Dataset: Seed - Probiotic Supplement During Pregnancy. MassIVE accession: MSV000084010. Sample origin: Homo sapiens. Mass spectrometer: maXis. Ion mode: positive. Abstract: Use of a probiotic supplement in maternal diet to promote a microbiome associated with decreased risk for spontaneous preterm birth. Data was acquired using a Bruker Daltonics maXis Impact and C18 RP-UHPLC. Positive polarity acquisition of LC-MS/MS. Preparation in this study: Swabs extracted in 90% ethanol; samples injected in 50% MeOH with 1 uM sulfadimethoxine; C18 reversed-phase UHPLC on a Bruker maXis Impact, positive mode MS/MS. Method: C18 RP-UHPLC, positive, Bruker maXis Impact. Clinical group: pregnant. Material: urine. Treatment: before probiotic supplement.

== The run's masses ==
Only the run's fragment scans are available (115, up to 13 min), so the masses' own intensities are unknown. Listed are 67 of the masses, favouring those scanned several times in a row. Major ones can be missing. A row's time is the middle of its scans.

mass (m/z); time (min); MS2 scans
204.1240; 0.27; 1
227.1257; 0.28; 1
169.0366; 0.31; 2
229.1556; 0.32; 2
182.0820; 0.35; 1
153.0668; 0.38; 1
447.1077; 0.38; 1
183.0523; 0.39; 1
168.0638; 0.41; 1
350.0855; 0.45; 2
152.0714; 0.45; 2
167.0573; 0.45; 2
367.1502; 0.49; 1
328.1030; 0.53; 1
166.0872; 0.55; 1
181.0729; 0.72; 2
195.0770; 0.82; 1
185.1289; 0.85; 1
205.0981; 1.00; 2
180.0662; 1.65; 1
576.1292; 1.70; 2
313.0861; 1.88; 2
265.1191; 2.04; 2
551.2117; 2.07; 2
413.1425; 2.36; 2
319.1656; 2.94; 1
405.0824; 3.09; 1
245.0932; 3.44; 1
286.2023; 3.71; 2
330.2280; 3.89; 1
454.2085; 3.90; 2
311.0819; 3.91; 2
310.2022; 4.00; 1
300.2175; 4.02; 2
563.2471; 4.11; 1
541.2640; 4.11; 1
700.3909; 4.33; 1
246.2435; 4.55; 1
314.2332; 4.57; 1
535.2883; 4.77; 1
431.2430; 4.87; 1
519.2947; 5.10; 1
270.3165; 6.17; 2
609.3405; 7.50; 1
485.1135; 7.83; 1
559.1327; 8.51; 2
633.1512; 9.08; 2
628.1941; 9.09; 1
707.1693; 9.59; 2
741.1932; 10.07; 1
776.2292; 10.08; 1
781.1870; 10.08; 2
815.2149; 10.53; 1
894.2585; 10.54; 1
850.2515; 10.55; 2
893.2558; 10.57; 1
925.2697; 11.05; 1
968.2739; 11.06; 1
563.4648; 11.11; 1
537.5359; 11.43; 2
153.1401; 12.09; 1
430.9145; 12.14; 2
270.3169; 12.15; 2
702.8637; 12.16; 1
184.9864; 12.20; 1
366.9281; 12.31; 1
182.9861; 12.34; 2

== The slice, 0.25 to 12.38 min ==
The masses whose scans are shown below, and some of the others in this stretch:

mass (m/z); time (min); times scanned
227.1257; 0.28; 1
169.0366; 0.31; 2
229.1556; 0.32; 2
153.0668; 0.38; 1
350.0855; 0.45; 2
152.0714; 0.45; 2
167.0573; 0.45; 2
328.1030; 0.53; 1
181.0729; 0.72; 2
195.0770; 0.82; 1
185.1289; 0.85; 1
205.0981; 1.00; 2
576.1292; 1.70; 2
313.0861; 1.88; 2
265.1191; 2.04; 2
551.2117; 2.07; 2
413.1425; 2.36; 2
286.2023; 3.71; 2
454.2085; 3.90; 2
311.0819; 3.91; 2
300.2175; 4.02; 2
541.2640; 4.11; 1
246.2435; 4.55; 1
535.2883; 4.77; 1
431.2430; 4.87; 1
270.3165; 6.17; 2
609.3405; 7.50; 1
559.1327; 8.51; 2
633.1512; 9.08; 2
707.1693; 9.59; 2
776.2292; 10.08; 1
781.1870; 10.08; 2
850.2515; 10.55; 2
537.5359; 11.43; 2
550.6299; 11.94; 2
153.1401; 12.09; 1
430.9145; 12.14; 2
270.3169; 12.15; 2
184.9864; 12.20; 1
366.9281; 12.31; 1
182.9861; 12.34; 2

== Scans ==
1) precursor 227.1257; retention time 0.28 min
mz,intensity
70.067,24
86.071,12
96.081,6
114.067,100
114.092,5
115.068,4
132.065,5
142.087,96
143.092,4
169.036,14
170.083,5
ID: Best ion formula, uncertain: C8H15N6O2+. This spectrum alone may not be enough to confirm it. Estimated probability 0.58.
Peaks:
  70.067: C4H8N+ loss of C4H7N5O2
  86.071: C3H8N3+ loss of C5H7N3O2
  114.067: C4H8N3O+ loss of C4H7N3O

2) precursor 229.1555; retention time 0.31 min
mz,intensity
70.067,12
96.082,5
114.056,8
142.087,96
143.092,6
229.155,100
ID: [M]+ of C11H21N2O3; best candidate, uncertain: Tmap, CC(C(=O)N1CCCC1C(=O)[O-])[N+](C)(C)C. Estimated probability 0.68.
Ranked candidates:
  Tmap, CC(C(=O)N1CCCC1C(=O)[O-])[N+](C)(C)C as [M]+ (0.68)
  C[N+](C)(C)CCC(=O)N1CCCC1C(=O)O as [M]+ (in silico) (0.03)
  other (0.29)
Peaks:
  70.067: C4H8N+ loss of C7H13NO3
  96.082: C6H10N+ loss of C5H11NO3
  114.056: C5H8NO2+ loss of C6H13NO
  142.087: C7H12NO2+ loss of C4H9NO
  229.155: C11H21N2O3+ (precursor)

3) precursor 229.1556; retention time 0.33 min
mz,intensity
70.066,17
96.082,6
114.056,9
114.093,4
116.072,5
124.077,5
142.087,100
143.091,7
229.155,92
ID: [M]+ of C11H21N2O3; best candidate, uncertain: Tmap, CC(C(=O)N1CCCC1C(=O)[O-])[N+](C)(C)C. Estimated probability 0.68.
Ranked candidates:
  Tmap, CC(C(=O)N1CCCC1C(=O)[O-])[N+](C)(C)C as [M]+ (0.68)
  C[N+](C)(C)CCC(=O)N1CCCC1C(=O)O as [M]+ (in silico) (0.03)
  other (0.29)
Peaks:
  70.066: C4H8N+ loss of C7H13NO3
  96.082: C6H10N+ loss of C5H11NO3
  114.056: C5H8NO2+ loss of C6H13NO
  114.093: C6H12NO+ loss of C5H9NO2
  116.072: C5H10NO2+ loss of C6H11NO
  124.077: C7H10NO+ loss of C4H11NO2
  142.087: C7H12NO2+ loss of C4H9NO
  229.155: C11H21N2O3+ (precursor)

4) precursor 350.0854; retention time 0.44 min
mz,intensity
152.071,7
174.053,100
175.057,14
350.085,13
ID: [M+Na]+ of C14H17NO8; probably Acetaminophen glucuronide, CC(=O)Nc1ccc(OC2OC(C(=O)O)C(O)C(O)C2O)cc1 or a near isomer. Estimated probability 0.89. Likely class: Organooxygen compounds.
Peaks:
  174.053: C8H9NNaO2+ loss of C6H8O6
  350.085: C14H17NNaO8+ (precursor)

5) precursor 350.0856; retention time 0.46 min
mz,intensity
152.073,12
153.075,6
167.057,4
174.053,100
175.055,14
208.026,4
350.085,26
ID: Tentatively Acetaminophen glucuronide, CC(=O)Nc1ccc(OC2OC(C(=O)O)C(O)C(O)C2O)cc1 or a related isomer (C14H17NO8, [M+Na]+). Estimated probability 0.62. Likely class: Organooxygen compounds.
Peaks:
  152.073: C8H10NO2+ loss of C6H7NaO6
  167.057: C5H11O6+ loss of C9H6NNaO2
  174.053: C8H9NNaO2+ loss of C6H8O6
  208.026: C9H6NO5+ loss of C5H11NaO3
  350.085: C14H17NNaO8+ (precursor)

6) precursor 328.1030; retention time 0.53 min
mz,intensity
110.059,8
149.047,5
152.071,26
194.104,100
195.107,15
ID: Appears at about the same time as scan 4, and together they fit one molecule, C14H17NO8, as [M+Na]+ there and [M+H]+ here. Tentatively Acetaminophen glucuronide, CC(=O)Nc1ccc(OC2OC(C(=O)O)C(O)C(O)C2O)cc1 or a related isomer (C14H17NO8, [M+H]+). Much of the strong signal is not assigned to this ion.

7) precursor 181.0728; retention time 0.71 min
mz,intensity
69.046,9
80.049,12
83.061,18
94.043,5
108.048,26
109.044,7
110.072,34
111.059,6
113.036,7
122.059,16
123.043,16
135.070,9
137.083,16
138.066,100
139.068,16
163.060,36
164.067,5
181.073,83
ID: [M+H]+ of C7H8N4O2, probably Theobromine, Cn1cnc2c1c(=O)[nH]c(=O)n2C. Estimated probability 0.88. Likely class: Imidazopyrimidines.
Ranked candidates for C7H8N4O2 [M+H]+:
  Theobromine, Cn1cnc2c1c(=O)[nH]c(=O)n2C (0.88)
  other (0.12)
Peaks:
  69.046: C3H5N2+ loss of C4H4N2O2
  80.049: C5H6N+ loss of C2H3N3O2
  83.061: C4H7N2+ loss of C3H2N2O2
  110.072: C5H8N3+ loss of C2HNO2
  113.036: C4H5N2O2+ loss of C3H4N2
  137.083: C6H9N4+ loss of CO2
  138.066: C6H8N3O+ loss of HNCO
  181.073: C7H9N4O2+ (precursor)

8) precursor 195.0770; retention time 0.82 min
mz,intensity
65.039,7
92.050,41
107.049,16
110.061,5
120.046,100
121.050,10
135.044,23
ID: [M+H]+ of C9H10N2O3, probably 4-Aminohippuric acid, Nc1ccc(C(=O)NCC(=O)O)cc1. Estimated probability 0.81. Likely class: Benzene and substituted derivatives.
Ranked candidates for C9H10N2O3 [M+H]+:
  4-Aminohippuric acid, Nc1ccc(C(=O)NCC(=O)O)cc1 (0.81)
  other (0.19)
Peaks:
  65.039: C5H5+ loss of C4H6N2O3
  92.050: C6H6N+ loss of C3H5NO3
  107.049: C7H7O+ loss of C2H4N2O2
  110.061: C6H8NO+ loss of C3H3NO2
  120.046: C7H6NO+ loss of C2H5NO2
  135.044: C8H7O2+ loss of CH4N2O

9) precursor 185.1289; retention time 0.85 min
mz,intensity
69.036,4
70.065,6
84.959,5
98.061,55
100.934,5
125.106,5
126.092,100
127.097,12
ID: [M+H]+ of C9H16N2O2, probably N-[3-(2-oxopyrrolidin-1-yl)propyl]acetamide, CC(=O)NCCCN1CCCC1=O. Estimated probability 0.76. Likely class: Pyrrolidines.
Ranked candidates for C9H16N2O2 [M+H]+:
  N-[3-(2-oxopyrrolidin-1-yl)propyl]acetamide, CC(=O)NCCCN1CCCC1=O (0.76)
  other (0.24)
Peaks:
  70.065: C4H8N+ pyrrolinium (proline/pyrrolidine immonium)
  98.061: C5H8NO+ loss of C4H9NO
  125.106: C7H13N2+ loss of C2H4O2
  126.092: C7H12NO+ loss of C2H5NO

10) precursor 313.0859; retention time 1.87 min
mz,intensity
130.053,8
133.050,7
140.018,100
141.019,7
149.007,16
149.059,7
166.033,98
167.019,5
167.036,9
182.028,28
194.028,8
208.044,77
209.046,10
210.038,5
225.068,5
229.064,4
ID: [M+H]+ of C13H16N2O5S, probably Acetaminophen mercapturate, CC(=O)Nc1ccc(O)c(SCC(NC(C)=O)C(=O)O)c1. Estimated probability 0.79. Likely class: Carboxylic acids and derivatives.
Ranked candidates for C13H16N2O5S [M+H]+:
  Acetaminophen mercapturate, CC(=O)Nc1ccc(O)c(SCC(NC(C)=O)C(=O)O)c1 (0.79)
  other (0.21)
Peaks:
  133.050: C5H9O4+ loss of C8H8N2OS
  140.018: C6H6NOS+ loss of C7H11NO4
  149.007: C8H5OS+ loss of C5H12N2O4
  149.059: C9H9O2+ loss of C4H8N2O3S
  166.033: C8H8NOS+ loss of C5H9NO4
  167.019: C8H7O2S+ loss of C5H10N2O3
  182.028: C8H8NO2S+ loss of C5H9NO3
  194.028: C9H8NO2S+ loss of C4H9NO3
  208.044: C10H10NO2S+ loss of C3H7NO3

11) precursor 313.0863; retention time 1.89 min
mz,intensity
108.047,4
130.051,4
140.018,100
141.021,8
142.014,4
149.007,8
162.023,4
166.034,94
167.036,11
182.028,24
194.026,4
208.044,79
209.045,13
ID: [M+H]+ of C13H16N2O5S, probably Acetaminophen mercapturate, CC(=O)Nc1ccc(O)c(SCC(NC(C)=O)C(=O)O)c1. Estimated probability 0.79. Likely class: Carboxylic acids and derivatives.
Ranked candidates for C13H16N2O5S [M+H]+:
  Acetaminophen mercapturate, CC(=O)Nc1ccc(O)c(SCC(NC(C)=O)C(=O)O)c1 (0.79)
  other (0.21)
Peaks:
  108.047: C6H6NO+
  130.051: C5H8NO3+ loss of C8H9NO2S
  140.018: C6H6NOS+ loss of C7H11NO4
  142.014: C5H4NO4+ loss of C8H13NOS
  149.007: C8H5OS+ loss of C5H12N2O4
  162.023: C5H8NO3S+ loss of C8H9NO2
  166.034: C8H8NOS+ loss of C5H9NO4
  182.028: C8H8NO2S+ loss of C5H9NO3
  208.044: C10H10NO2S+ loss of C3H7NO3

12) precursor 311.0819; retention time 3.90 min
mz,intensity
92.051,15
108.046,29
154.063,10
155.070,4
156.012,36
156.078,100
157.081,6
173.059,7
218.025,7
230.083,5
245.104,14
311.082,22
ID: [M+H]+ of C12H14N4O4S, probably Sulfadimethoxine, COc1cc(NS(=O)(=O)c2ccc(N)cc2)nc(OC)n1. Estimated probability 0.79. Likely class: Benzene and substituted derivatives.
Ranked candidates for C12H14N4O4S [M+H]+:
  Sulfadimethoxine, COc1cc(NS(=O)(=O)c2ccc(N)cc2)nc(OC)n1 (0.79)
  sulphamoprine, COc1cc(OC)nc(NS(=O)(=O)c2ccc(N)cc2)n1 (0.09)
  Sulfadoxine, COc1ncnc(NS(=O)(=O)c2ccc(N)cc2)c1OC (0.05)
  other (0.07)
Peaks:
  92.051: C6H6N+
  108.046: C6H6NO+
  154.063: C6H8N3O2+ loss of C6H7NO2S
  156.012: C6H6NO2S+ loss of C6H9N3O2
  156.078: C6H10N3O2+ loss of C6H5NO2S
  218.025: C6H8N3O4S+ loss of C6H7N
  245.104: C12H13N4O2+ loss of H2O2S
  311.082: C12H15N4O4S+ (precursor)

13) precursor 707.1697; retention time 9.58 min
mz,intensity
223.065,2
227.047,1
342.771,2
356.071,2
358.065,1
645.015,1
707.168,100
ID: Likely siloxane background ion. A better scan would help confirm this. Estimated probability 0.93.

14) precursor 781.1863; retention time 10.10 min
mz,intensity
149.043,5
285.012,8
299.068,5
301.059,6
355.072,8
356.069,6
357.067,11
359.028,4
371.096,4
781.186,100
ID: Likely siloxane background ion. A better scan would help confirm this. Estimated probability 0.92.

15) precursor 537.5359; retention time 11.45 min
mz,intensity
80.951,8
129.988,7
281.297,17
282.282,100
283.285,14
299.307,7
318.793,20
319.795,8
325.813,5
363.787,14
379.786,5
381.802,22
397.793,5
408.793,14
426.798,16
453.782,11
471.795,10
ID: Best ion formula, uncertain: C34H69N2O2+. Estimated probability 0.56.
Ranked candidates for C34H68N2O2 [M+H]+:
  N-[2-(hexadecanoylamino)ethyl]hexadecanamide, CCCCCCCCCCCCCCCC(=O)NCCNC(=O)CCCCCCCCCCCCCCC (0.30)
  other (0.70)
Peaks:
  281.297: C18H37N2+
  282.282: C18H36NO+
  299.307: C18H39N2O+

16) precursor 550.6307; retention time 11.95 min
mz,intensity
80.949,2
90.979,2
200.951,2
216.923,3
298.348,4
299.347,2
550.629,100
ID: Likely inorganic or metal-containing ion. Estimated probability 0.80.

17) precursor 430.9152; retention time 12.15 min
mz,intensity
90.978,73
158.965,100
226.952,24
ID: Likely salt cluster ion. Estimated probability 0.80.

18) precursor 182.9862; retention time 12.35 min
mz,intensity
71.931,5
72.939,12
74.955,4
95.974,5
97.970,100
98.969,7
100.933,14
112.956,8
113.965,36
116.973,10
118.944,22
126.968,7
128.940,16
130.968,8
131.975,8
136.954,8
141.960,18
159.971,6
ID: Likely inorganic or metal-containing ion. Estimated probability 0.80.

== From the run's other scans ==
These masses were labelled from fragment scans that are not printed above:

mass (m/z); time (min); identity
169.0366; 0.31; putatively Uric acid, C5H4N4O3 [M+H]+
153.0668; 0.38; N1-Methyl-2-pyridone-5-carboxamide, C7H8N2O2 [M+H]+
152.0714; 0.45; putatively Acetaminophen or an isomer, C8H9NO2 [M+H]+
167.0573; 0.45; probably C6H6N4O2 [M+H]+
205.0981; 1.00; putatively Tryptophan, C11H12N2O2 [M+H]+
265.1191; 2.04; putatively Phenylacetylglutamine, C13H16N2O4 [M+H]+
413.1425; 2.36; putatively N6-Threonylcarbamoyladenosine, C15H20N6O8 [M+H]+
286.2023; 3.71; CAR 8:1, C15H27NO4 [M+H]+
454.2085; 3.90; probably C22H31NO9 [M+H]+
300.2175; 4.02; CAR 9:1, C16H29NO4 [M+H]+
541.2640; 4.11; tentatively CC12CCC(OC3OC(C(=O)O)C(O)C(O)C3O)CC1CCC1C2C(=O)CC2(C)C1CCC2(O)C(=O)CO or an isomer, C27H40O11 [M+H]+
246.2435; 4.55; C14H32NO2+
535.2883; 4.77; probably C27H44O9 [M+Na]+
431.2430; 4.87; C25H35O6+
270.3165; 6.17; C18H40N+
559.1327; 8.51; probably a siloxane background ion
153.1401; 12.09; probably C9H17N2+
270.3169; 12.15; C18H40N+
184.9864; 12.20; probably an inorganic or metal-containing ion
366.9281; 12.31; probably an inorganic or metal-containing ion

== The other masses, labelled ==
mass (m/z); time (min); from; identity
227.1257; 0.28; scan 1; tentatively C8H15N6O2+
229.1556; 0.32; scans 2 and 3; tentatively Tmap, C11H21N2O3 [M]+
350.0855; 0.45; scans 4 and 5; likely Acetaminophen glucuronide or an isomer, C14H17NO8 [M+Na]+
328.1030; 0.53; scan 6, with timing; probably [M+H]+ of the molecule that gives 350.0855 (likely Acetaminophen glucuronide or an isomer)
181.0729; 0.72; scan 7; likely Theobromine, C7H8N4O2 [M+H]+
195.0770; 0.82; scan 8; likely 4-Aminohippuric acid, C9H10N2O3 [M+H]+
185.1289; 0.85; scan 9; likely N-[3-(2-oxopyrrolidin-1-yl)propyl]acetamide, C9H16N2O2 [M+H]+
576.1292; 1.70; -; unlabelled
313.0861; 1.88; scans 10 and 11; likely Acetaminophen mercapturate, C13H16N2O5S [M+H]+
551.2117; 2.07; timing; probably [2M+Na]+ of the molecule that gives 265.1191 (putatively Phenylacetylglutamine)
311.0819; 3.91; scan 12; likely Sulfadimethoxine, C12H14N4O4S [M+H]+, often an added standard
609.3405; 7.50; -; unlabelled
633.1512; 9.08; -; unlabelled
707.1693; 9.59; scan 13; probably a siloxane background ion
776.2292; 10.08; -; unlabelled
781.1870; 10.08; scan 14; probably a siloxane background ion
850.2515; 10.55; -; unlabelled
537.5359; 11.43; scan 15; tentatively C34H69N2O2+
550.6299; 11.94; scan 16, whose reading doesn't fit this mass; unlabelled
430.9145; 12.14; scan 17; probably a salt cluster ion
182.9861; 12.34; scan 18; probably an inorganic or metal-containing ion

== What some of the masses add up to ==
- At 0.45 min, 2 masses probably come from one molecule, likely Acetaminophen glucuronide or an isomer (C14H17NO8): 350.0855 [M+Na]+ and 328.1030 [M+H]+.
- At 2.04 min, 2 masses probably come from one molecule, putatively Phenylacetylglutamine (C13H16N2O4): 265.1191 [M+H]+ and 551.2117 [2M+Na]+.